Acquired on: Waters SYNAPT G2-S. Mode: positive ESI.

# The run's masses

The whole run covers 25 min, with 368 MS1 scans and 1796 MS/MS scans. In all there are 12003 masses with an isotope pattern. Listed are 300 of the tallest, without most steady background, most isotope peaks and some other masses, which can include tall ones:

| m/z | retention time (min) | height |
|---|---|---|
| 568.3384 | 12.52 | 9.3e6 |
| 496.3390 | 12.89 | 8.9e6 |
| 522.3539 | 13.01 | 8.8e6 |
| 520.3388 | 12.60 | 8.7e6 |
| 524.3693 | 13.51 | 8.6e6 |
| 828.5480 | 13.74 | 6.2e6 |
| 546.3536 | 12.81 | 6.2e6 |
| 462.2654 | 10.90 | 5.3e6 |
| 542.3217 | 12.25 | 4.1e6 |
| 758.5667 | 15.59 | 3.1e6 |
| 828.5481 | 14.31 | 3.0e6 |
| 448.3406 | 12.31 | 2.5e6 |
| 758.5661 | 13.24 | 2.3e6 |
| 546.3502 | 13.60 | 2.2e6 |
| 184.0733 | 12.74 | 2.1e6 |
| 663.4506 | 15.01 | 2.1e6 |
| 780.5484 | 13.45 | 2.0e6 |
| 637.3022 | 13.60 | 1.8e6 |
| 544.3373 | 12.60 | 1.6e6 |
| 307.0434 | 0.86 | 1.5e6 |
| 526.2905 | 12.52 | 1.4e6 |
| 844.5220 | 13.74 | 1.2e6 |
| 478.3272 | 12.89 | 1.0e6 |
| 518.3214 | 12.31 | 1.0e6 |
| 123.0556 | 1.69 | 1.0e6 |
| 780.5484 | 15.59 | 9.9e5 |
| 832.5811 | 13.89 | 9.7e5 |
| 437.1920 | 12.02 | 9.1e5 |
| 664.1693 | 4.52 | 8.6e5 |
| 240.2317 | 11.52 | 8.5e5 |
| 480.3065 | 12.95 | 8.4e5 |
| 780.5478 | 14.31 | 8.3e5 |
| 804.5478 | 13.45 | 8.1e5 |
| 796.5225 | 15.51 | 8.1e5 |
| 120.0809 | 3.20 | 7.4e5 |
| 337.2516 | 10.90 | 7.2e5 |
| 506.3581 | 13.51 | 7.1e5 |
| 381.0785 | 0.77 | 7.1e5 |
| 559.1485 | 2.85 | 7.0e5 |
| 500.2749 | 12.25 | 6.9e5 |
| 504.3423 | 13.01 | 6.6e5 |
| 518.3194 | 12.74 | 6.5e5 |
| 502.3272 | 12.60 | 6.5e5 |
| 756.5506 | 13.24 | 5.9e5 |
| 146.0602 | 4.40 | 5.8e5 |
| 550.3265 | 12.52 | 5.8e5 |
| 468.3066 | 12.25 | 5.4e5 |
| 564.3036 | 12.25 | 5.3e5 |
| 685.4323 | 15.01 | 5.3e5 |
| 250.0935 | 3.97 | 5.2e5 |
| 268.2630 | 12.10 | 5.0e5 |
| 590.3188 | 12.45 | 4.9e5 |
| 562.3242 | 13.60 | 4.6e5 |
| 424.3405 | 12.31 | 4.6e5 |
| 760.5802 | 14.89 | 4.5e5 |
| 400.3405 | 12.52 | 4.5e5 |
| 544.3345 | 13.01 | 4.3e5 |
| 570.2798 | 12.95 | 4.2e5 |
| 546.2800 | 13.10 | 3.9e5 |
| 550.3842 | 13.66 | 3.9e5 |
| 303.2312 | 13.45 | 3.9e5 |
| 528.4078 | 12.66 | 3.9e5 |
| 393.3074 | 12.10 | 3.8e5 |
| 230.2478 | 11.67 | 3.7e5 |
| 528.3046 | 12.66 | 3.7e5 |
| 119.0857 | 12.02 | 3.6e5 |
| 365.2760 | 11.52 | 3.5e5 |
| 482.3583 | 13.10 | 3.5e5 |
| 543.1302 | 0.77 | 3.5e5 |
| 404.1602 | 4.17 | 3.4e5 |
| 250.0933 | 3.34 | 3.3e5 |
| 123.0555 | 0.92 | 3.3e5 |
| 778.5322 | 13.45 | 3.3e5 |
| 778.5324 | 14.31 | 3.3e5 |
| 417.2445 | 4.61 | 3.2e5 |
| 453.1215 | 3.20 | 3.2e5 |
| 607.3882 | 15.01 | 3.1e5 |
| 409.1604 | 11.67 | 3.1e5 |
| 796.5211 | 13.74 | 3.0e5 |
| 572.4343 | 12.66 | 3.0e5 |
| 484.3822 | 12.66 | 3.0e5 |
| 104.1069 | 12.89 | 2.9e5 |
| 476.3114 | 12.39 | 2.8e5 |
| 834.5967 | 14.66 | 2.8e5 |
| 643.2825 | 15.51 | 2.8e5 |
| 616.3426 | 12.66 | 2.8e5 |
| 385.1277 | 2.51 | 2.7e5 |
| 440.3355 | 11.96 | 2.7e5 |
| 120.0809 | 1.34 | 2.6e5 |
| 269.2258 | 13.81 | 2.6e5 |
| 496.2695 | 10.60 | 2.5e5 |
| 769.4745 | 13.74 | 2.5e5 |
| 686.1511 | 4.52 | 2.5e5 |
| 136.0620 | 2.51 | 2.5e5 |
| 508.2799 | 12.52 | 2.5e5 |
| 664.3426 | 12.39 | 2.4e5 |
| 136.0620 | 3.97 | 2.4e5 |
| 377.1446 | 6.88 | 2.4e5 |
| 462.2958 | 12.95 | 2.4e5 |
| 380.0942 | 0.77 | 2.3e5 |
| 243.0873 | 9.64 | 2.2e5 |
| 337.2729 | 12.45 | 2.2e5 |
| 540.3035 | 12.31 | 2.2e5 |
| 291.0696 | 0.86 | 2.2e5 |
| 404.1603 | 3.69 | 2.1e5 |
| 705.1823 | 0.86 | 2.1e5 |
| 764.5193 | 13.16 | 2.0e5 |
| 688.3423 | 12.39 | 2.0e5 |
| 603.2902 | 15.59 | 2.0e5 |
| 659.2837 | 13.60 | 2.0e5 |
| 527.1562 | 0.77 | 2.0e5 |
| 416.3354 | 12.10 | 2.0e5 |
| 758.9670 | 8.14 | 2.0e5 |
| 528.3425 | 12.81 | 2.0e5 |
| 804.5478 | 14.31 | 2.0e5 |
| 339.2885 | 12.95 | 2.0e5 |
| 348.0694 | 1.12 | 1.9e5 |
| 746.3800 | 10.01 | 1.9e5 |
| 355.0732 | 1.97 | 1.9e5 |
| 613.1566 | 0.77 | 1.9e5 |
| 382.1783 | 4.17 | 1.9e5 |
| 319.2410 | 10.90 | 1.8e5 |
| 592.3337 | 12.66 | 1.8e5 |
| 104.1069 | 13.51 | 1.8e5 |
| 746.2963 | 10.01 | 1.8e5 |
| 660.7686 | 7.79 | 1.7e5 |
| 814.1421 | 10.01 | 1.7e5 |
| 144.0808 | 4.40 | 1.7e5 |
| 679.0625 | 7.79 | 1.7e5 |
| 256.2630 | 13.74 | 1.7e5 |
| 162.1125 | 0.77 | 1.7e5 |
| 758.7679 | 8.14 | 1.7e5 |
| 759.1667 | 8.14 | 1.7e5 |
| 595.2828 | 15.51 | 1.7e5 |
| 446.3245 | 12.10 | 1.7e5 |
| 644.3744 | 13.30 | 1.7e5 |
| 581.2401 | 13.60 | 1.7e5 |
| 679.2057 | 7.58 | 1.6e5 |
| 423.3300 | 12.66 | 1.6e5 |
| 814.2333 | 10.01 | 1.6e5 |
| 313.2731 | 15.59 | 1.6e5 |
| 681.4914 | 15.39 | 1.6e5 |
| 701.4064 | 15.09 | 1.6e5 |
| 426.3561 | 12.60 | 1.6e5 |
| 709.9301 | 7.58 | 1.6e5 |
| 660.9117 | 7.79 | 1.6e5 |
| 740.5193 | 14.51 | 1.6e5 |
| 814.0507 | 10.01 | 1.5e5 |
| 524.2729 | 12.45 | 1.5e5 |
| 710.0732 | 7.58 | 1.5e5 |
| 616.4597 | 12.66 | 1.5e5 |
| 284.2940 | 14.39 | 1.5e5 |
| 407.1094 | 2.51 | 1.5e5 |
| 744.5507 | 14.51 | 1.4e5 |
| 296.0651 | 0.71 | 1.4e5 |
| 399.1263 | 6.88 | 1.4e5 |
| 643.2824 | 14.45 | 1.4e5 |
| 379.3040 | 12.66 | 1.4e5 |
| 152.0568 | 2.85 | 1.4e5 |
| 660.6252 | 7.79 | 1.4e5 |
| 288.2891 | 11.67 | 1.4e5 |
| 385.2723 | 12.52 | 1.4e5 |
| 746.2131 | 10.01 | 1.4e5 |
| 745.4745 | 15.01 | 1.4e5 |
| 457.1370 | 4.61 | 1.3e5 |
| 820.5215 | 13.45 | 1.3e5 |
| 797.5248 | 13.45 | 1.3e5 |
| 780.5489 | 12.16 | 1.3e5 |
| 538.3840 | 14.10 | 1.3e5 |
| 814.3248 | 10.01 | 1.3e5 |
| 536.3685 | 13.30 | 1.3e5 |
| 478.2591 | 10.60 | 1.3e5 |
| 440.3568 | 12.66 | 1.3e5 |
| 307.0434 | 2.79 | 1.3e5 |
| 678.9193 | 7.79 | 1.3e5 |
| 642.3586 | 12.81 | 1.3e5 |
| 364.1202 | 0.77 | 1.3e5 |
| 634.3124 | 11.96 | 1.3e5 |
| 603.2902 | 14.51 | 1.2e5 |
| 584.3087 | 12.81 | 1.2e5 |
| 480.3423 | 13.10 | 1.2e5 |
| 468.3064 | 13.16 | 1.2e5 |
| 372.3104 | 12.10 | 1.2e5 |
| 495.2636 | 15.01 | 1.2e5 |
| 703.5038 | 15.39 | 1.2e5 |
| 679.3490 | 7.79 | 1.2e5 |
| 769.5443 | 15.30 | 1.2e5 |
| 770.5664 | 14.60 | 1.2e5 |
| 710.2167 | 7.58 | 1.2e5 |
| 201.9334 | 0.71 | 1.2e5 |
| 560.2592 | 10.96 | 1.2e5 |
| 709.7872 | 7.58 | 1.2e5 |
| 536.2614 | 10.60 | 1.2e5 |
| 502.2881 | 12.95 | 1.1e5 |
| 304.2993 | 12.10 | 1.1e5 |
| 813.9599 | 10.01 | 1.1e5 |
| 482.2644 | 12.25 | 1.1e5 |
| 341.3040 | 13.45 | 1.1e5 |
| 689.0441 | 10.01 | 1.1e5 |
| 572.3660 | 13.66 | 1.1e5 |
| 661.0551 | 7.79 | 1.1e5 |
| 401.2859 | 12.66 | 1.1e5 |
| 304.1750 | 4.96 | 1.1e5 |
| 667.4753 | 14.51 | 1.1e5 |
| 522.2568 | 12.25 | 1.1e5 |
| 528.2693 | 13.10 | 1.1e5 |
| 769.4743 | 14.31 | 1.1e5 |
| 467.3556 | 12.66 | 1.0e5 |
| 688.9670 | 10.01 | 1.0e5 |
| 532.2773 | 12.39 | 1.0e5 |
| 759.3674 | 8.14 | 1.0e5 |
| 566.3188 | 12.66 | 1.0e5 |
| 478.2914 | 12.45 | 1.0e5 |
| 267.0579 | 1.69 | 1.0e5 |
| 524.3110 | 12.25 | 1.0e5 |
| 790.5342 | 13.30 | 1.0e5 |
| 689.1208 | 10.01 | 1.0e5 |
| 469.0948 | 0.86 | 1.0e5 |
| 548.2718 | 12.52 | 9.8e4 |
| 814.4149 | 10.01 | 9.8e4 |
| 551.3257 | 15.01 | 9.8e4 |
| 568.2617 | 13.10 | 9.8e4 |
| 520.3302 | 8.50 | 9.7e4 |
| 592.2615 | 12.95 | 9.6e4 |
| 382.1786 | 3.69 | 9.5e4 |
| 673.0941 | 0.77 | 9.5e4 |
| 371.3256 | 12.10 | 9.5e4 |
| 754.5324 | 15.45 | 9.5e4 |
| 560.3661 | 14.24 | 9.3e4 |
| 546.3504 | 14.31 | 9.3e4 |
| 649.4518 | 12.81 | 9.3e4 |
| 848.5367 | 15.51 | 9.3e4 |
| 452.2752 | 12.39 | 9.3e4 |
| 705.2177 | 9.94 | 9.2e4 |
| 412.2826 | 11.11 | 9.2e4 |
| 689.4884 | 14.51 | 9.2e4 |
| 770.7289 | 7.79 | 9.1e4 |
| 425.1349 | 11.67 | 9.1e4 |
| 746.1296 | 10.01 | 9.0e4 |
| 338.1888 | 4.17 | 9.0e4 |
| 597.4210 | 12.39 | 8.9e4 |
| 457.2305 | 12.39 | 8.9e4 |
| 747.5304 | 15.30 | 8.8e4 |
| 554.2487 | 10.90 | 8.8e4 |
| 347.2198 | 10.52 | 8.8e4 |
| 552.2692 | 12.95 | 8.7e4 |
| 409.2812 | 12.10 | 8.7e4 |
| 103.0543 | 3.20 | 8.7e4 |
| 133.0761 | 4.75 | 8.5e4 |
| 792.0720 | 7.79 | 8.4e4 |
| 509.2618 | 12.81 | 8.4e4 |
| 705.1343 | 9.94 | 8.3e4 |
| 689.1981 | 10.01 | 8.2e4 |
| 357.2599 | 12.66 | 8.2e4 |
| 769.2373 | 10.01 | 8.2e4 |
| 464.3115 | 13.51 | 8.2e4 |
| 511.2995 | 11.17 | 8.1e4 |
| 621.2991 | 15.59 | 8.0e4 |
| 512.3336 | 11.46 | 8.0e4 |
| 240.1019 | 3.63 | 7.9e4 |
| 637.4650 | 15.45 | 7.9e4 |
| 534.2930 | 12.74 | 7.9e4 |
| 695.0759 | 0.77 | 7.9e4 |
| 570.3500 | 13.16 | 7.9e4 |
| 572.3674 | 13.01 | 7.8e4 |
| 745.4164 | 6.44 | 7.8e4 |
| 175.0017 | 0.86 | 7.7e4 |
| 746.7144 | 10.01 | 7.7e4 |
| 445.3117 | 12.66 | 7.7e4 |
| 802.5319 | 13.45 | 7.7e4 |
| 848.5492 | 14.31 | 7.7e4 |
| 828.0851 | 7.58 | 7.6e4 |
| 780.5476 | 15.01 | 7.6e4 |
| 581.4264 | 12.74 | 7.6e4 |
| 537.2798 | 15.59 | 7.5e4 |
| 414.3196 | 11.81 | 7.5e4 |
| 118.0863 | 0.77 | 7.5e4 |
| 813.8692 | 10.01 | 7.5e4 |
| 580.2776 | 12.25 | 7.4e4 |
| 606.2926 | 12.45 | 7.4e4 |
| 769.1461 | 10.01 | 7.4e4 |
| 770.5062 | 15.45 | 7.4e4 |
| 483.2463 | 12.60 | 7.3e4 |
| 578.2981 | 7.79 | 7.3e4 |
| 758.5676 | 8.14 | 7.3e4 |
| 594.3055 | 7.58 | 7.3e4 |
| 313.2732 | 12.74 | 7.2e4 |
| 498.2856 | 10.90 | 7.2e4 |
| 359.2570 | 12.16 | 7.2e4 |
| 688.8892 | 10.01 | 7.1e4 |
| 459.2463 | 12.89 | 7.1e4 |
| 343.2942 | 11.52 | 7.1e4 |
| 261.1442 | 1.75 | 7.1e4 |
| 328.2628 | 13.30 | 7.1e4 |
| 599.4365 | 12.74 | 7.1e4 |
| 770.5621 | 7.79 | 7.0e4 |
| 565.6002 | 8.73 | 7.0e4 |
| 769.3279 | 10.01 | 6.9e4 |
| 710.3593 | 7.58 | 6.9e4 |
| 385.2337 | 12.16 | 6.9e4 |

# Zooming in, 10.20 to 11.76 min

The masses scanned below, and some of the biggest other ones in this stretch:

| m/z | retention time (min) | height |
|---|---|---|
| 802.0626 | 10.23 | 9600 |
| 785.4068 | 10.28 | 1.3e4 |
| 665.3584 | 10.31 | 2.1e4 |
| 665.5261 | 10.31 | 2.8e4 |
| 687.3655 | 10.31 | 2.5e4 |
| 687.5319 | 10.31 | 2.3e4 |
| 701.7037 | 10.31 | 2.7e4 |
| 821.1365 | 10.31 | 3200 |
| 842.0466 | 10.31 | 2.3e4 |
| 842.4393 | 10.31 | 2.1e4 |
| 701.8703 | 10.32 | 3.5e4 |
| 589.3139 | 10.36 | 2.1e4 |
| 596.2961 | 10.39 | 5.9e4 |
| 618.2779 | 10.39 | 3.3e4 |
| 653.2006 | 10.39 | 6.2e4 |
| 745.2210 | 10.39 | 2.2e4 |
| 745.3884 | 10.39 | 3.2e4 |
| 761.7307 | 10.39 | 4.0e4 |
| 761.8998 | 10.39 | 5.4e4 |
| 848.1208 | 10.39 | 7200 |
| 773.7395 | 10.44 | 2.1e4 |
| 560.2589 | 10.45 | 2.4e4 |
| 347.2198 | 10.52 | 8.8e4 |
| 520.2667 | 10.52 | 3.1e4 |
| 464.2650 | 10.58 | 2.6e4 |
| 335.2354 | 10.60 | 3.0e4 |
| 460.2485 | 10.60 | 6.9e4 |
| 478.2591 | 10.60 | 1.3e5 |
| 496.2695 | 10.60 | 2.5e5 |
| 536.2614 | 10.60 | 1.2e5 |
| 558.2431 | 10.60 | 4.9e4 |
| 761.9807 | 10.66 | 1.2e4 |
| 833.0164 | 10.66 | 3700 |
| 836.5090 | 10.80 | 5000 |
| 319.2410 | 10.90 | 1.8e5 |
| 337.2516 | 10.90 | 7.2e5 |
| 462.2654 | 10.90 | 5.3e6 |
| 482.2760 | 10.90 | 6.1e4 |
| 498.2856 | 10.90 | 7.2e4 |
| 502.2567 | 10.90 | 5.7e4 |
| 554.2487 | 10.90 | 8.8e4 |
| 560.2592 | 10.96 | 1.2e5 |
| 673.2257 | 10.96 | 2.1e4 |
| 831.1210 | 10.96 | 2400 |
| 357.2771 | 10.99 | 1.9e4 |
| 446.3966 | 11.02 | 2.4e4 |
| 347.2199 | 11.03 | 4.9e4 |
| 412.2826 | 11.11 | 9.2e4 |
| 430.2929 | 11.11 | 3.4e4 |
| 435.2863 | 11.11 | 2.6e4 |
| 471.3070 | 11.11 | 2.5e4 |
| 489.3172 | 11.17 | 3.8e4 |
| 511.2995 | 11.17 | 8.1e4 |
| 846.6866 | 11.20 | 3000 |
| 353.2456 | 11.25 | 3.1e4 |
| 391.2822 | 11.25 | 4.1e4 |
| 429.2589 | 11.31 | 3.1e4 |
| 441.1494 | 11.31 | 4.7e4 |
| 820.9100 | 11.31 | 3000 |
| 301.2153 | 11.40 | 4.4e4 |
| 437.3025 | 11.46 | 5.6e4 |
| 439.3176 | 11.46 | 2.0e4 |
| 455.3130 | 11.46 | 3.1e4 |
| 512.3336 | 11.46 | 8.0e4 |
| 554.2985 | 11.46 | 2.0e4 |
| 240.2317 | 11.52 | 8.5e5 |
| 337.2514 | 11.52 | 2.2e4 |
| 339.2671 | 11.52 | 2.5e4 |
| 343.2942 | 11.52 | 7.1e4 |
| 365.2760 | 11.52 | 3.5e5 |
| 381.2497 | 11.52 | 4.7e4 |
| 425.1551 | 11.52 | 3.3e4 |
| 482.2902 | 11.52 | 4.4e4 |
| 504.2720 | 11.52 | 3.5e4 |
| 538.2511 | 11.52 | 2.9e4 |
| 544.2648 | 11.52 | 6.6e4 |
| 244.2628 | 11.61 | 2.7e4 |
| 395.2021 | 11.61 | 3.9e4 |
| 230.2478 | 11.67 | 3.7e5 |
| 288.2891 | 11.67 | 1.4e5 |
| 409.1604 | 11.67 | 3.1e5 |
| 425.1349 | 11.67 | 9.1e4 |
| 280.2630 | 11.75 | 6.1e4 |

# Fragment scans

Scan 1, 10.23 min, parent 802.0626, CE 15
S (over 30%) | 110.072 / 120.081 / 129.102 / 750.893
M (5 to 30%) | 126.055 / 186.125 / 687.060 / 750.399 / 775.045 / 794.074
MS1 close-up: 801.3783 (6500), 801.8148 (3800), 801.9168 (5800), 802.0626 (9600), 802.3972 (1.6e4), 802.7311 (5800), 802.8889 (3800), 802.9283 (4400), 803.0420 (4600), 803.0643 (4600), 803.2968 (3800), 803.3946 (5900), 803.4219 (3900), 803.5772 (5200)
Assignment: Low-mass fragments fit 120.081 C8H10N+. No confident formula. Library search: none. The spectrum may be mixed.

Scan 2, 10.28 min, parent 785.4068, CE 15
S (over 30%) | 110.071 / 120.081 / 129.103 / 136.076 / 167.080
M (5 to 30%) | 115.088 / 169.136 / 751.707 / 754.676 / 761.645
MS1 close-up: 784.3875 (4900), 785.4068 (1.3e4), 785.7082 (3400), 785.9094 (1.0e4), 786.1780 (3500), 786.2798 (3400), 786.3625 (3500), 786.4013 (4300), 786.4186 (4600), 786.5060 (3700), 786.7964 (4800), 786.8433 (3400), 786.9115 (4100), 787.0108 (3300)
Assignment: Low-mass fragments fit 120.081 C8H10N+. No confident formula. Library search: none. The spectrum may be mixed.

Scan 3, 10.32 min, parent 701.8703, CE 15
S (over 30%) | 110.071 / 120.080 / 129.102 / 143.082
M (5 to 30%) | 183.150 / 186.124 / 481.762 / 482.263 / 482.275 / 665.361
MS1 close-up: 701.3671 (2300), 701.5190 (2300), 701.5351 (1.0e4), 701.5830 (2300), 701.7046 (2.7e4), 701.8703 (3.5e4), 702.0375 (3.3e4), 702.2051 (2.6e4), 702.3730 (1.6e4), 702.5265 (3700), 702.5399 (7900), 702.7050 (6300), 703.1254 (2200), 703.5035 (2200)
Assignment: Low-mass fragments fit 120.080 C8H10N+. No confident formula. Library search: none. The spectrum may be mixed.

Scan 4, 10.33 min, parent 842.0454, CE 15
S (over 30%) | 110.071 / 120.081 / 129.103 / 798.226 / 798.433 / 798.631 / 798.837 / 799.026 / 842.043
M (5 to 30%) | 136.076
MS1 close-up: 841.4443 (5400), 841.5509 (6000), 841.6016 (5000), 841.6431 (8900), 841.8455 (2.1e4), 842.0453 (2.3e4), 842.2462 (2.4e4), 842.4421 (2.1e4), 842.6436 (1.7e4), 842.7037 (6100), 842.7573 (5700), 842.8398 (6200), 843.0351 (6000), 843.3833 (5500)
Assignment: Low-mass fragments fit 120.081 C8H10N+. No confident formula. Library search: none. The spectrum may be mixed.

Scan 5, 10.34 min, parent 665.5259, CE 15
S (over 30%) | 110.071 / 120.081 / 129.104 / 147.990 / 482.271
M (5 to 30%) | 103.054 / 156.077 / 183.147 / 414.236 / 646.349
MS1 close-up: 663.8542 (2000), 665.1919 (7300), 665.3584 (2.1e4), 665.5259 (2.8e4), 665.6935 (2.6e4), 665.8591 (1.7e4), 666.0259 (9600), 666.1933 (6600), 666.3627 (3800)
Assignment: Low-mass fragments fit 156.077 C6H10N3O2+, 120.081 C8H10N+, 110.071 C5H8N3+, 103.054 C8H7+. No confident formula. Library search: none. The spectrum may be mixed.

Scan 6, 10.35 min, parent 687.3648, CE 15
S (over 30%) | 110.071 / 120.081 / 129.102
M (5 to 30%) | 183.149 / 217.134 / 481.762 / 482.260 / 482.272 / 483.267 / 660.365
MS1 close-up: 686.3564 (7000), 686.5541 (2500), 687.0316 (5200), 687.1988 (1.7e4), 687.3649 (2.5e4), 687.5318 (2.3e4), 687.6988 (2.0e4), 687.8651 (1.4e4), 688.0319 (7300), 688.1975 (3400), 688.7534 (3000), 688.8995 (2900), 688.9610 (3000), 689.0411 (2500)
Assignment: Low-mass fragments fit 120.081 C8H10N+. No confident formula. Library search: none. The spectrum may be mixed.

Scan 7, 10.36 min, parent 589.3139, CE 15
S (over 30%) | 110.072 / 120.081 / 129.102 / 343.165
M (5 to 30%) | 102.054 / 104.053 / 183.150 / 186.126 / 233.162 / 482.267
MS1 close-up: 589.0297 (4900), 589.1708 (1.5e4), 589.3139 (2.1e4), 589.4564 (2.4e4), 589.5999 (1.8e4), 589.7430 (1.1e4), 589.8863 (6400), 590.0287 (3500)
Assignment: Low-mass fragments fit 120.081 C8H10N+, 102.054 C4H8NO2+. No confident formula. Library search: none. The spectrum may be mixed.

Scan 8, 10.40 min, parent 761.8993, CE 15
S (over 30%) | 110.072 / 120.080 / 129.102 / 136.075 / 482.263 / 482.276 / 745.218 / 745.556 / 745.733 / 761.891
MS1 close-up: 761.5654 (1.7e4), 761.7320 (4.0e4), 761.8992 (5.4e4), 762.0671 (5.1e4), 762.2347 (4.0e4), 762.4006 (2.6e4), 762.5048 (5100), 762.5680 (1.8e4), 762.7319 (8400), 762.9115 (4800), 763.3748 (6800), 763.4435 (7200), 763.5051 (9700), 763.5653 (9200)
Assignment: Low-mass fragments fit 120.080 C8H10N+. No confident formula. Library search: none. The spectrum may be mixed.

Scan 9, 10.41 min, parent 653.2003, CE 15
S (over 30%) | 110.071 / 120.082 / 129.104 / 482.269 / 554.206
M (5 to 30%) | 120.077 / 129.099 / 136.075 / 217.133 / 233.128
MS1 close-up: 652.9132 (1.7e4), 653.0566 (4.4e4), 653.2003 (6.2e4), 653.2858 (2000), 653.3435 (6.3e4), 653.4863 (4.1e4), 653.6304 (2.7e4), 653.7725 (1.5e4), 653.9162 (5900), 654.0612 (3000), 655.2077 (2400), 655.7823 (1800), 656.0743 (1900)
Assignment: Low-mass fragments fit 120.082 C8H10N+, 110.071 C5H8N3+. No confident formula. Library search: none. The spectrum may be mixed.

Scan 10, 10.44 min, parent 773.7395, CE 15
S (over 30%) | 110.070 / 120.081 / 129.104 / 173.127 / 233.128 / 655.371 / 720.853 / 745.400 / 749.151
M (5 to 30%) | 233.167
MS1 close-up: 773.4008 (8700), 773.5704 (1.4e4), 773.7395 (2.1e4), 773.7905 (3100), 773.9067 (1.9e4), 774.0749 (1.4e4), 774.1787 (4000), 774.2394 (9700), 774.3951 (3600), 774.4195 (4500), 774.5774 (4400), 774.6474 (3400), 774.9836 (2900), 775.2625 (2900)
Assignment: Low-mass fragments fit 120.081 C8H10N+. No confident formula. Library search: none. The spectrum may be mixed.

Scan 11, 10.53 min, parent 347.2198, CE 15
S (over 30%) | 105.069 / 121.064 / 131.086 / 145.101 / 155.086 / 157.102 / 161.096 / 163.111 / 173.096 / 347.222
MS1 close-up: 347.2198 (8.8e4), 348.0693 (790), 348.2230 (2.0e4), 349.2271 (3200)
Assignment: Likely formula C21H30O4 ([M+H]+, ion C21H31O4+). Confidence 0.88.
Peak assignments: m/z 347.222 C21H31O4+ precursor | m/z 173.096 C12H13O+ | m/z 163.111 C11H15O+ | m/z 161.096 C11H13O+ | m/z 157.102 C12H13+ | m/z 155.086 C12H11+ | m/z 145.101 C11H13+ | m/z 131.086 C10H11+ | m/z 105.069 C8H9+
Chance of each structure for C21H30O4 [M+H]+: 0.12 CC(=O)C1(O)CCC2C3CC=C4CC(=O)CCC4(C)C3C(O)CC21C | 0.06 CC(=O)C1(O)CCC2C3C(=O)C=C4CC(O)CCC4(C)C3CCC21C | 0.05 CC(=O)C1CCC2C3C(=O)C=C4CC(O)CCC4(C)C3C(O)CC12C | 0.77 none of these

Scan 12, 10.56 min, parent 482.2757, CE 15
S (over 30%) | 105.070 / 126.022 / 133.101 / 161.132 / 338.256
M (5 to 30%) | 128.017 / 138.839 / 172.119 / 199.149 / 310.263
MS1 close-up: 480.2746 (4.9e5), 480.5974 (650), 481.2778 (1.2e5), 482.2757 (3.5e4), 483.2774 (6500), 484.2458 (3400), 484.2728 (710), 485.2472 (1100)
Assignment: Low-mass fragments fit 161.132 C12H17+, 133.101 C10H13+, 105.070 C8H9+. No confident formula. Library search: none.

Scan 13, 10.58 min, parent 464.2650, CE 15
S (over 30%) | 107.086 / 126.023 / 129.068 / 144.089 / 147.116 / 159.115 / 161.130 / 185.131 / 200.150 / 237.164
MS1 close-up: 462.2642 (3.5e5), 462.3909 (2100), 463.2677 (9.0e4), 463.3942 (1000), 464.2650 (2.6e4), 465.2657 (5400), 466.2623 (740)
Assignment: Low-mass fragments fit 107.086 C8H11+. No confident formula. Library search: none.

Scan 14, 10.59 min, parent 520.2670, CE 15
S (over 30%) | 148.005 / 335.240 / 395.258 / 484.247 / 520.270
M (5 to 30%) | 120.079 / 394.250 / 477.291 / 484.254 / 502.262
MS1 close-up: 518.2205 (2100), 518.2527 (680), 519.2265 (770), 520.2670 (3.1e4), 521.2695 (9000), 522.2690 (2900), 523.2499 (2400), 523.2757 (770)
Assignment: Likely formula C26H43NO6S ([M+Na]+, ion C26H43NNaO6S+). Confidence 0.91. Class: Steroids and steroid derivatives.
Peak assignments: m/z 520.270 C26H43NNaO6S+ precursor | m/z 502.262 C26H41NNaO5S+ (loss of H2O) | m/z 148.005 C2H7NNaO3S+ | m/z 120.079 C6H11NNa+

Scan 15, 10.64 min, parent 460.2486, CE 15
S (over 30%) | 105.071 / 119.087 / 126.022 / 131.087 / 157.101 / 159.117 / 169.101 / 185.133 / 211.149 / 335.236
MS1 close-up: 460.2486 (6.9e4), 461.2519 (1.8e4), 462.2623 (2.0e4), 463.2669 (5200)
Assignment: Tentative composition C26H38NO4S+. Another ion of the same compound would help confirm this. Confidence 0.89.
Peak assignments: m/z 335.236 C24H31O+ | m/z 211.149 C16H19+ | m/z 185.133 C14H17+ | m/z 169.101 C13H13+ | m/z 159.117 C12H15+ | m/z 157.101 C12H13+ | m/z 126.022 C2H8NO3S+ | m/z 119.087 C9H11+ | m/z 105.071 C8H9+

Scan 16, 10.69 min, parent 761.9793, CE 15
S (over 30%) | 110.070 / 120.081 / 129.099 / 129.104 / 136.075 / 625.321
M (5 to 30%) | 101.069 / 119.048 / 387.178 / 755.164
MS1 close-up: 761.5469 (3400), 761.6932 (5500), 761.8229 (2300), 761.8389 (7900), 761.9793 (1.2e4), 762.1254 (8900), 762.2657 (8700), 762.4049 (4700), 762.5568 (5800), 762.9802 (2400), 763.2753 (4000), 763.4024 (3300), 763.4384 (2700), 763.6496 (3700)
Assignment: Low-mass fragments fit 120.081 C8H10N+. No confident formula. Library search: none. The spectrum may be mixed.

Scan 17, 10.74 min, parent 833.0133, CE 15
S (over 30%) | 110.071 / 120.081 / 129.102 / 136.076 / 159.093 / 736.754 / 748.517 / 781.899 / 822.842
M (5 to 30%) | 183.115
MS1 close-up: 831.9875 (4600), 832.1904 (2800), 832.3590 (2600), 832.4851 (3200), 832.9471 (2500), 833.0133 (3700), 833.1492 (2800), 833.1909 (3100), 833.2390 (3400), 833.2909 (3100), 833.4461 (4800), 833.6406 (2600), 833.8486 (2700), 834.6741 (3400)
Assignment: Low-mass fragments fit 136.076 C8H10NO+, 120.081 C8H10N+. No confident formula. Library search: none. The spectrum may be mixed.

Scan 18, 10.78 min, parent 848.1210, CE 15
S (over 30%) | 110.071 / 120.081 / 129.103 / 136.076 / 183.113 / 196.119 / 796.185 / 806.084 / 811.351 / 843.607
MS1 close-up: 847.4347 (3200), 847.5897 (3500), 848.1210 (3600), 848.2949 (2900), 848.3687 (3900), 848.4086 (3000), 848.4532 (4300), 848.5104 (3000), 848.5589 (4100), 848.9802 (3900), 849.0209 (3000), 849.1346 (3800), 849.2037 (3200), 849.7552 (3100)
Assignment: Low-mass fragments fit 129.103 C6H13N2O+, 120.081 C8H10N+. No confident formula. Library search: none. The spectrum may be mixed.

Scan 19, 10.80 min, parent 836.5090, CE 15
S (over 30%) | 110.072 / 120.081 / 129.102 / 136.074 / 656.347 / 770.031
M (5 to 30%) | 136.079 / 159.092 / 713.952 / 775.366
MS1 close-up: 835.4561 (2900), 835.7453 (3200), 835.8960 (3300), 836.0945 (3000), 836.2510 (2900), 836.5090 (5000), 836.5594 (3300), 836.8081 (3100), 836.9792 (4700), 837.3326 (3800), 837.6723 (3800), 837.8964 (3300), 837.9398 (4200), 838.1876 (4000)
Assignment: Low-mass fragments fit 159.092 C10H11N2+, 120.081 C8H10N+. No confident formula. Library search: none. The spectrum may be mixed.

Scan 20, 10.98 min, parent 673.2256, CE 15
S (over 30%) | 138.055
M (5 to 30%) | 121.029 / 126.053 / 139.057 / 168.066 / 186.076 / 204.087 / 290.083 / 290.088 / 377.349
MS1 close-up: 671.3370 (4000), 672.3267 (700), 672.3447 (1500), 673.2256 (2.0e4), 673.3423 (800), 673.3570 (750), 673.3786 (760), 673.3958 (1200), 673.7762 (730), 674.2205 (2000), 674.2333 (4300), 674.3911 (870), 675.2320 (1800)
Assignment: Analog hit: 3'-SLN | CC(=O)NC1C(O)OC(CO)C(OC2OC(CO)C(O)C(OC3(C(=O)O)CC(O)C(NC(C)=O)C(C(O)C(O)CO)O3)C2O)C1O | [M+H-H2O]+ | delta +15.9949 | +O. That gives C25H41N2O19+. The formula is firmer than the structure.
Peak assignments: m/z 290.088 C11H16NO8+ | m/z 290.083 C18H12NO3+ | m/z 204.087 C8H14NO5+ | m/z 186.076 C8H12NO4+ | m/z 168.066 C8H10NO3+ | m/z 138.055 C7H8NO2+ | m/z 121.029 C7H5O2+

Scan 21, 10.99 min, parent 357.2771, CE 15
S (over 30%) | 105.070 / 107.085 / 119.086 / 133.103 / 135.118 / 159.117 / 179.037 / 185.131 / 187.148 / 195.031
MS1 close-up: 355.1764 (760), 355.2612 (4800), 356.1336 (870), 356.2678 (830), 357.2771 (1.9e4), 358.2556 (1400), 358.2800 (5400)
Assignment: Composition C24H37O2+; not identified further.

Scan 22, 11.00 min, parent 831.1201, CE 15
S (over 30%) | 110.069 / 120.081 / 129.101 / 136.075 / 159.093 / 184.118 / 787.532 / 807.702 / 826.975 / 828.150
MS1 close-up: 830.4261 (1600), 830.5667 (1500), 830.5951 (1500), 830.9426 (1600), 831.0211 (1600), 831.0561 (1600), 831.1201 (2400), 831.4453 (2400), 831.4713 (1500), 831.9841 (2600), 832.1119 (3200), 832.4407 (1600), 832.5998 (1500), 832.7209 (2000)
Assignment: Low-mass fragments fit 120.081 C8H10N+. No confident formula. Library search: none. The spectrum may be mixed.

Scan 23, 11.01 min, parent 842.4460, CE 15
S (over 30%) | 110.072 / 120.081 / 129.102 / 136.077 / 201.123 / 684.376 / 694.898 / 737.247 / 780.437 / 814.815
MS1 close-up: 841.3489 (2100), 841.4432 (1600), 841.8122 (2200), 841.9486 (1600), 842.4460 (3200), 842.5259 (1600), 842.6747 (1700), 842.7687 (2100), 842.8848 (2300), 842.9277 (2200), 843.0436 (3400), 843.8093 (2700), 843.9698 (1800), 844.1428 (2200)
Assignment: Low-mass fragments fit 136.077 C8H10NO+, 120.081 C8H10N+. No confident formula. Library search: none. The spectrum may be mixed.

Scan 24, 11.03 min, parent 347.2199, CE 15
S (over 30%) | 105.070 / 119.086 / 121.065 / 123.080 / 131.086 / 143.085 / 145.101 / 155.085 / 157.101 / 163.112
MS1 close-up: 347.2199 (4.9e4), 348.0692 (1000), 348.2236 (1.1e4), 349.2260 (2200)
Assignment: Level 3: C21H30O4 | [M+H]+ | Corticosterone or isomer | CC12CCC(=O)C=C1CCC1C2C(O)CC2(C)C(C(=O)CO)CCC12. Compound class: Lipids and lipid-like molecules / Steroids and steroid derivatives.
Peak assignments: m/z 163.112 C11H15O+ | m/z 157.101 C12H13+ | m/z 155.085 C12H11+ | m/z 145.101 C11H13+ | m/z 143.085 C11H11+ | m/z 131.086 C10H11+ | m/z 123.080 C8H11O+ | m/z 121.065 C8H9O+ | m/z 119.086 C9H11+

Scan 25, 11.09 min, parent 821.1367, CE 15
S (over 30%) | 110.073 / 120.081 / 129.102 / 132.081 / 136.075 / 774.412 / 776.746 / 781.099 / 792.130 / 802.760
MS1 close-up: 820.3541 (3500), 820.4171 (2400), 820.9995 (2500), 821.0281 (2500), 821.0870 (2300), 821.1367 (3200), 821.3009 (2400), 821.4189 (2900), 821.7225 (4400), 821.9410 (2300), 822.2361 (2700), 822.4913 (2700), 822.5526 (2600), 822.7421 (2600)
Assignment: Low-mass fragments fit 132.081 C9H10N+, 120.081 C8H10N+. No confident formula. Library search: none. The spectrum may be mixed.

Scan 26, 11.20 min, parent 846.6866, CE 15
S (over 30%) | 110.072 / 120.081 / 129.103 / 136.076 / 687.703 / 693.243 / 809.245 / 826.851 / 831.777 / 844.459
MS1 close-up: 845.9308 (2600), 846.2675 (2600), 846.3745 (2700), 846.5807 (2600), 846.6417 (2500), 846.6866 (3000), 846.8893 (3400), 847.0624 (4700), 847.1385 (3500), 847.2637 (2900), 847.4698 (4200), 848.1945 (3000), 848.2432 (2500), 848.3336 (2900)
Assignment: Low-mass fragments fit 136.076 C8H10NO+, 129.103 C6H13N2O+, 120.081 C8H10N+. No confident formula. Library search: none. The spectrum may be mixed.

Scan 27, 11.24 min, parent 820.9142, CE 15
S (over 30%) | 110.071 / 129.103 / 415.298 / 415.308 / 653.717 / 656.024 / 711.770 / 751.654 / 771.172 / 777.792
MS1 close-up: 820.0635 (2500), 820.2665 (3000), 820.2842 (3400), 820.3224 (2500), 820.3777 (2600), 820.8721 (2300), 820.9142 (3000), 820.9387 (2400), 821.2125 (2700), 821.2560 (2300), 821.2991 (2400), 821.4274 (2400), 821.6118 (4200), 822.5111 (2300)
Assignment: Low-mass fragments fit 129.103 C6H13N2O+. No confident formula. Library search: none. The spectrum may be mixed.

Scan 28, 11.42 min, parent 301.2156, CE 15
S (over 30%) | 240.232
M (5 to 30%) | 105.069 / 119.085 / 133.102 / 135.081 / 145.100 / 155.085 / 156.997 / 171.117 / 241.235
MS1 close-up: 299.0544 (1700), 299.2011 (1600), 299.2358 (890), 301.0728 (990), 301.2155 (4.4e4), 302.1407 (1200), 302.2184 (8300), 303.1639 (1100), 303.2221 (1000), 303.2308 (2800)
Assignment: Tentative composition C20H29O2+. Much of the strong signal is not assigned to this ion.

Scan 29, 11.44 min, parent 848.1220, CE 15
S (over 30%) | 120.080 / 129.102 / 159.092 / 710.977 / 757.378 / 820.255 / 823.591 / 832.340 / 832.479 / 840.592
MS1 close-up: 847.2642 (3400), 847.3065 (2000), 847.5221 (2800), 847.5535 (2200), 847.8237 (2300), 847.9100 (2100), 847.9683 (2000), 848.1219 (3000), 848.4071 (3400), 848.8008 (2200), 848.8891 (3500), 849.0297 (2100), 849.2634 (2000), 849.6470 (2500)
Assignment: Low-mass fragments fit 120.080 C8H10N+. No confident formula. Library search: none. The spectrum may be mixed.

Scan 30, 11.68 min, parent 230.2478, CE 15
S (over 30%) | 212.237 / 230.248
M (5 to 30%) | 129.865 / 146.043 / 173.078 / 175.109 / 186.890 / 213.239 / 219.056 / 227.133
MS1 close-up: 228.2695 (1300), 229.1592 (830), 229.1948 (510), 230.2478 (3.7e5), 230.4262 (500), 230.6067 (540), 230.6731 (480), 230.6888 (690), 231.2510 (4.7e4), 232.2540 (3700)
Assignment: Tentative composition C14H32NO+. This scan alone may not settle the call.

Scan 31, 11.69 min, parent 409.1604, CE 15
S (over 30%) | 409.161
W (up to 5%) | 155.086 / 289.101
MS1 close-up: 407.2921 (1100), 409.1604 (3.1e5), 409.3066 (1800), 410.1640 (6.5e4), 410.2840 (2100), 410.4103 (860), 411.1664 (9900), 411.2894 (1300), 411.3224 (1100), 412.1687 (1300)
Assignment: Tentative composition C22H26NaO6+. This scan alone may not settle the call. Confidence 0.79.
Peak assignments: m/z 409.161 C22H26NaO6+ precursor | m/z 155.086 C12H11+

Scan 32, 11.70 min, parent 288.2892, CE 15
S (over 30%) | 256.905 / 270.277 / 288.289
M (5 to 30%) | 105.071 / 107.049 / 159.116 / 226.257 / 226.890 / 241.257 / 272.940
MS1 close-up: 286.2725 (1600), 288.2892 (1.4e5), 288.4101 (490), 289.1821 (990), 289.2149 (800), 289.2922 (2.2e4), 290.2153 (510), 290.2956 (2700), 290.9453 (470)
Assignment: Tentative composition C17H38NO2+.

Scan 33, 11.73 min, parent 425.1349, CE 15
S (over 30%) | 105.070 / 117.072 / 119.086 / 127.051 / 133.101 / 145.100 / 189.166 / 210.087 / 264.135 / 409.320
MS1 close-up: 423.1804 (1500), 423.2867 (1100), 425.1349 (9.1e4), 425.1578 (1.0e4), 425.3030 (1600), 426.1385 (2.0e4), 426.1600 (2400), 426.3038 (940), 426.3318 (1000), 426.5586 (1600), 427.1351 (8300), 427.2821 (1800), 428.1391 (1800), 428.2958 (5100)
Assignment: Low-mass fragments fit 133.101 C10H13+, 119.086 C9H11+, 105.070 C8H9+. No confident formula. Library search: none.

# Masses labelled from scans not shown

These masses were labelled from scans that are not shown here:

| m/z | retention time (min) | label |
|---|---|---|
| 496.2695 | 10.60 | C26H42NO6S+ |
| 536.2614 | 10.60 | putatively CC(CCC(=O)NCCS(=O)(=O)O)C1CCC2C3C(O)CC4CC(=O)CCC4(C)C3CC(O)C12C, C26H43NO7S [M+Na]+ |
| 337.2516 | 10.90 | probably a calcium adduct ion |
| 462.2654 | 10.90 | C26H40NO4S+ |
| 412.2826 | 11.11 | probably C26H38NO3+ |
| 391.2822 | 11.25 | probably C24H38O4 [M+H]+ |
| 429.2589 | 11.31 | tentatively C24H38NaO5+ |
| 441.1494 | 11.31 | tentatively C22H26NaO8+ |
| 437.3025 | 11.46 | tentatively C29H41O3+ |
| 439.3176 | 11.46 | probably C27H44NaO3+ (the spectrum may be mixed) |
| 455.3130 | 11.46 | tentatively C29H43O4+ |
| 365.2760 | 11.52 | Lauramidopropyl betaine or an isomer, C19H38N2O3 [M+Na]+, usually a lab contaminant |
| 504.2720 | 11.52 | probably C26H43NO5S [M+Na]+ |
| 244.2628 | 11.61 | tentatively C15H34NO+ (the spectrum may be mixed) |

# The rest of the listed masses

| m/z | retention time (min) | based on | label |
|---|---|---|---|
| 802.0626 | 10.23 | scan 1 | no label |
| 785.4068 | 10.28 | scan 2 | no label |
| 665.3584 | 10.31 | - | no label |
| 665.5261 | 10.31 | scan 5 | no label |
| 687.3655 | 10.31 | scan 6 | no label |
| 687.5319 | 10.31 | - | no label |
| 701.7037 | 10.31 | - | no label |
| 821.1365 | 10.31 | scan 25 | no label |
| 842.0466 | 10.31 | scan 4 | no label |
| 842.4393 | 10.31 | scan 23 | no label |
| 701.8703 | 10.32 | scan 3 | no label |
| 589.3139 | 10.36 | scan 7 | no label |
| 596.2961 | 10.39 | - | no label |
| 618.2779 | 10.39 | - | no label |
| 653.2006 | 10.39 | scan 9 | no label |
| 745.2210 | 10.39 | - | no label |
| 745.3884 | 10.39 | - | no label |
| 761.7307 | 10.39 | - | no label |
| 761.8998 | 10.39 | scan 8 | no label |
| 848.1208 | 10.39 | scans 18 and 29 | no label |
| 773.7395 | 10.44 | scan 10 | no label |
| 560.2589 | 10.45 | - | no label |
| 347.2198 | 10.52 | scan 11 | probably C21H30O4 [M+H]+ |
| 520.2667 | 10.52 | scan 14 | probably C26H43NO6S [M+Na]+ |
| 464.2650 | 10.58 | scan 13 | no label |
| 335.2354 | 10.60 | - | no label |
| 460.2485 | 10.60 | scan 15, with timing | probably [M+H-2H2O]+ of the molecule that gives 496.2695 (C26H41NO6S) |
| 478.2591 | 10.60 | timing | probably [M+H-H2O]+ of the molecule that gives 496.2695 (C26H41NO6S) |
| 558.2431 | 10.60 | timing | probably [M+2Na-H]+ of the molecule that gives 536.2614 (C26H43NO7S) |
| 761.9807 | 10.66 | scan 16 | no label |
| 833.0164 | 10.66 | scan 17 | no label |
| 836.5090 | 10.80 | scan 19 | no label |
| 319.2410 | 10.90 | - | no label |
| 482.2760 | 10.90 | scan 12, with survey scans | probably an isotope peak of 480.2753 |
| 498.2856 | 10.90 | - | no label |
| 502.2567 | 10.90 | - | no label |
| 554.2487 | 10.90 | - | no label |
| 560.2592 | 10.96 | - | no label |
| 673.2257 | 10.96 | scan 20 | C25H41N2O19+ |
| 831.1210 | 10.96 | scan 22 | no label |
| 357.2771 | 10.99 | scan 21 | probably C24H37O2+ |
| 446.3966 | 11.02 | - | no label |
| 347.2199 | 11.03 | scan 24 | tentatively Corticosterone or an isomer, C21H30O4 [M+H]+ |
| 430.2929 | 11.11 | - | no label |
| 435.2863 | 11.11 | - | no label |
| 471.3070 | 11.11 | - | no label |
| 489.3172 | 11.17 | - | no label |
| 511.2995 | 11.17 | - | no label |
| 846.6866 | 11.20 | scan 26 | no label |
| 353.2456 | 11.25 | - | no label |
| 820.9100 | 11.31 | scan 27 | no label |
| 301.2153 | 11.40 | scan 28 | tentatively C20H29O2+ (the spectrum may be mixed) |
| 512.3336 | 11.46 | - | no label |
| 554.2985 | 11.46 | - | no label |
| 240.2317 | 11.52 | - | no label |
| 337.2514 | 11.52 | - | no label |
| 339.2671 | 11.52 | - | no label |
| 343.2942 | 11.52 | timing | probably [M+H]+ of the molecule that gives 365.2760 (Lauramidopropyl betaine or an isomer), usually a lab contaminant |
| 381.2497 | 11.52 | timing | probably [M+K]+ of the molecule that gives 365.2760 (Lauramidopropyl betaine or an isomer), usually a lab contaminant |
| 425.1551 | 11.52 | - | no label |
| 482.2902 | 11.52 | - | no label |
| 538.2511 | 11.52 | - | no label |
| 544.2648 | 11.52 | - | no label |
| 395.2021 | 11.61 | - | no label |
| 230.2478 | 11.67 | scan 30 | tentatively C14H32NO+ |
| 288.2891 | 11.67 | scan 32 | tentatively C17H38NO2+ |
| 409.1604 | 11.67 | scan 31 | tentatively C22H26NaO6+ |
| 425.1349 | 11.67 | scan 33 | no label |
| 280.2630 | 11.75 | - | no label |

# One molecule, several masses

- At 10.60 min, 2 masses probably come from one molecule, putatively CC(CCC(=O)NCCS(=O)(=O)O)C1CCC2C3C(O)CC4CC(=O)CCC4(C)C3CC(O)C12C (C26H43NO7S): 536.2614 [M+Na]+ and 558.2431 [M+2Na-H]+.
- At 10.60 min, 3 masses probably come from one molecule, C26H41NO6S: 496.2695 [M+H]+, 478.2591 [M+H-H2O]+ and 460.2485 [M+H-2H2O]+.
- At 11.52 min, 3 masses probably come from one molecule, Lauramidopropyl betaine or an isomer (C19H38N2O3), usually a lab contaminant: 365.2760 [M+Na]+, 343.2942 [M+H]+ and 381.2497 [M+K]+.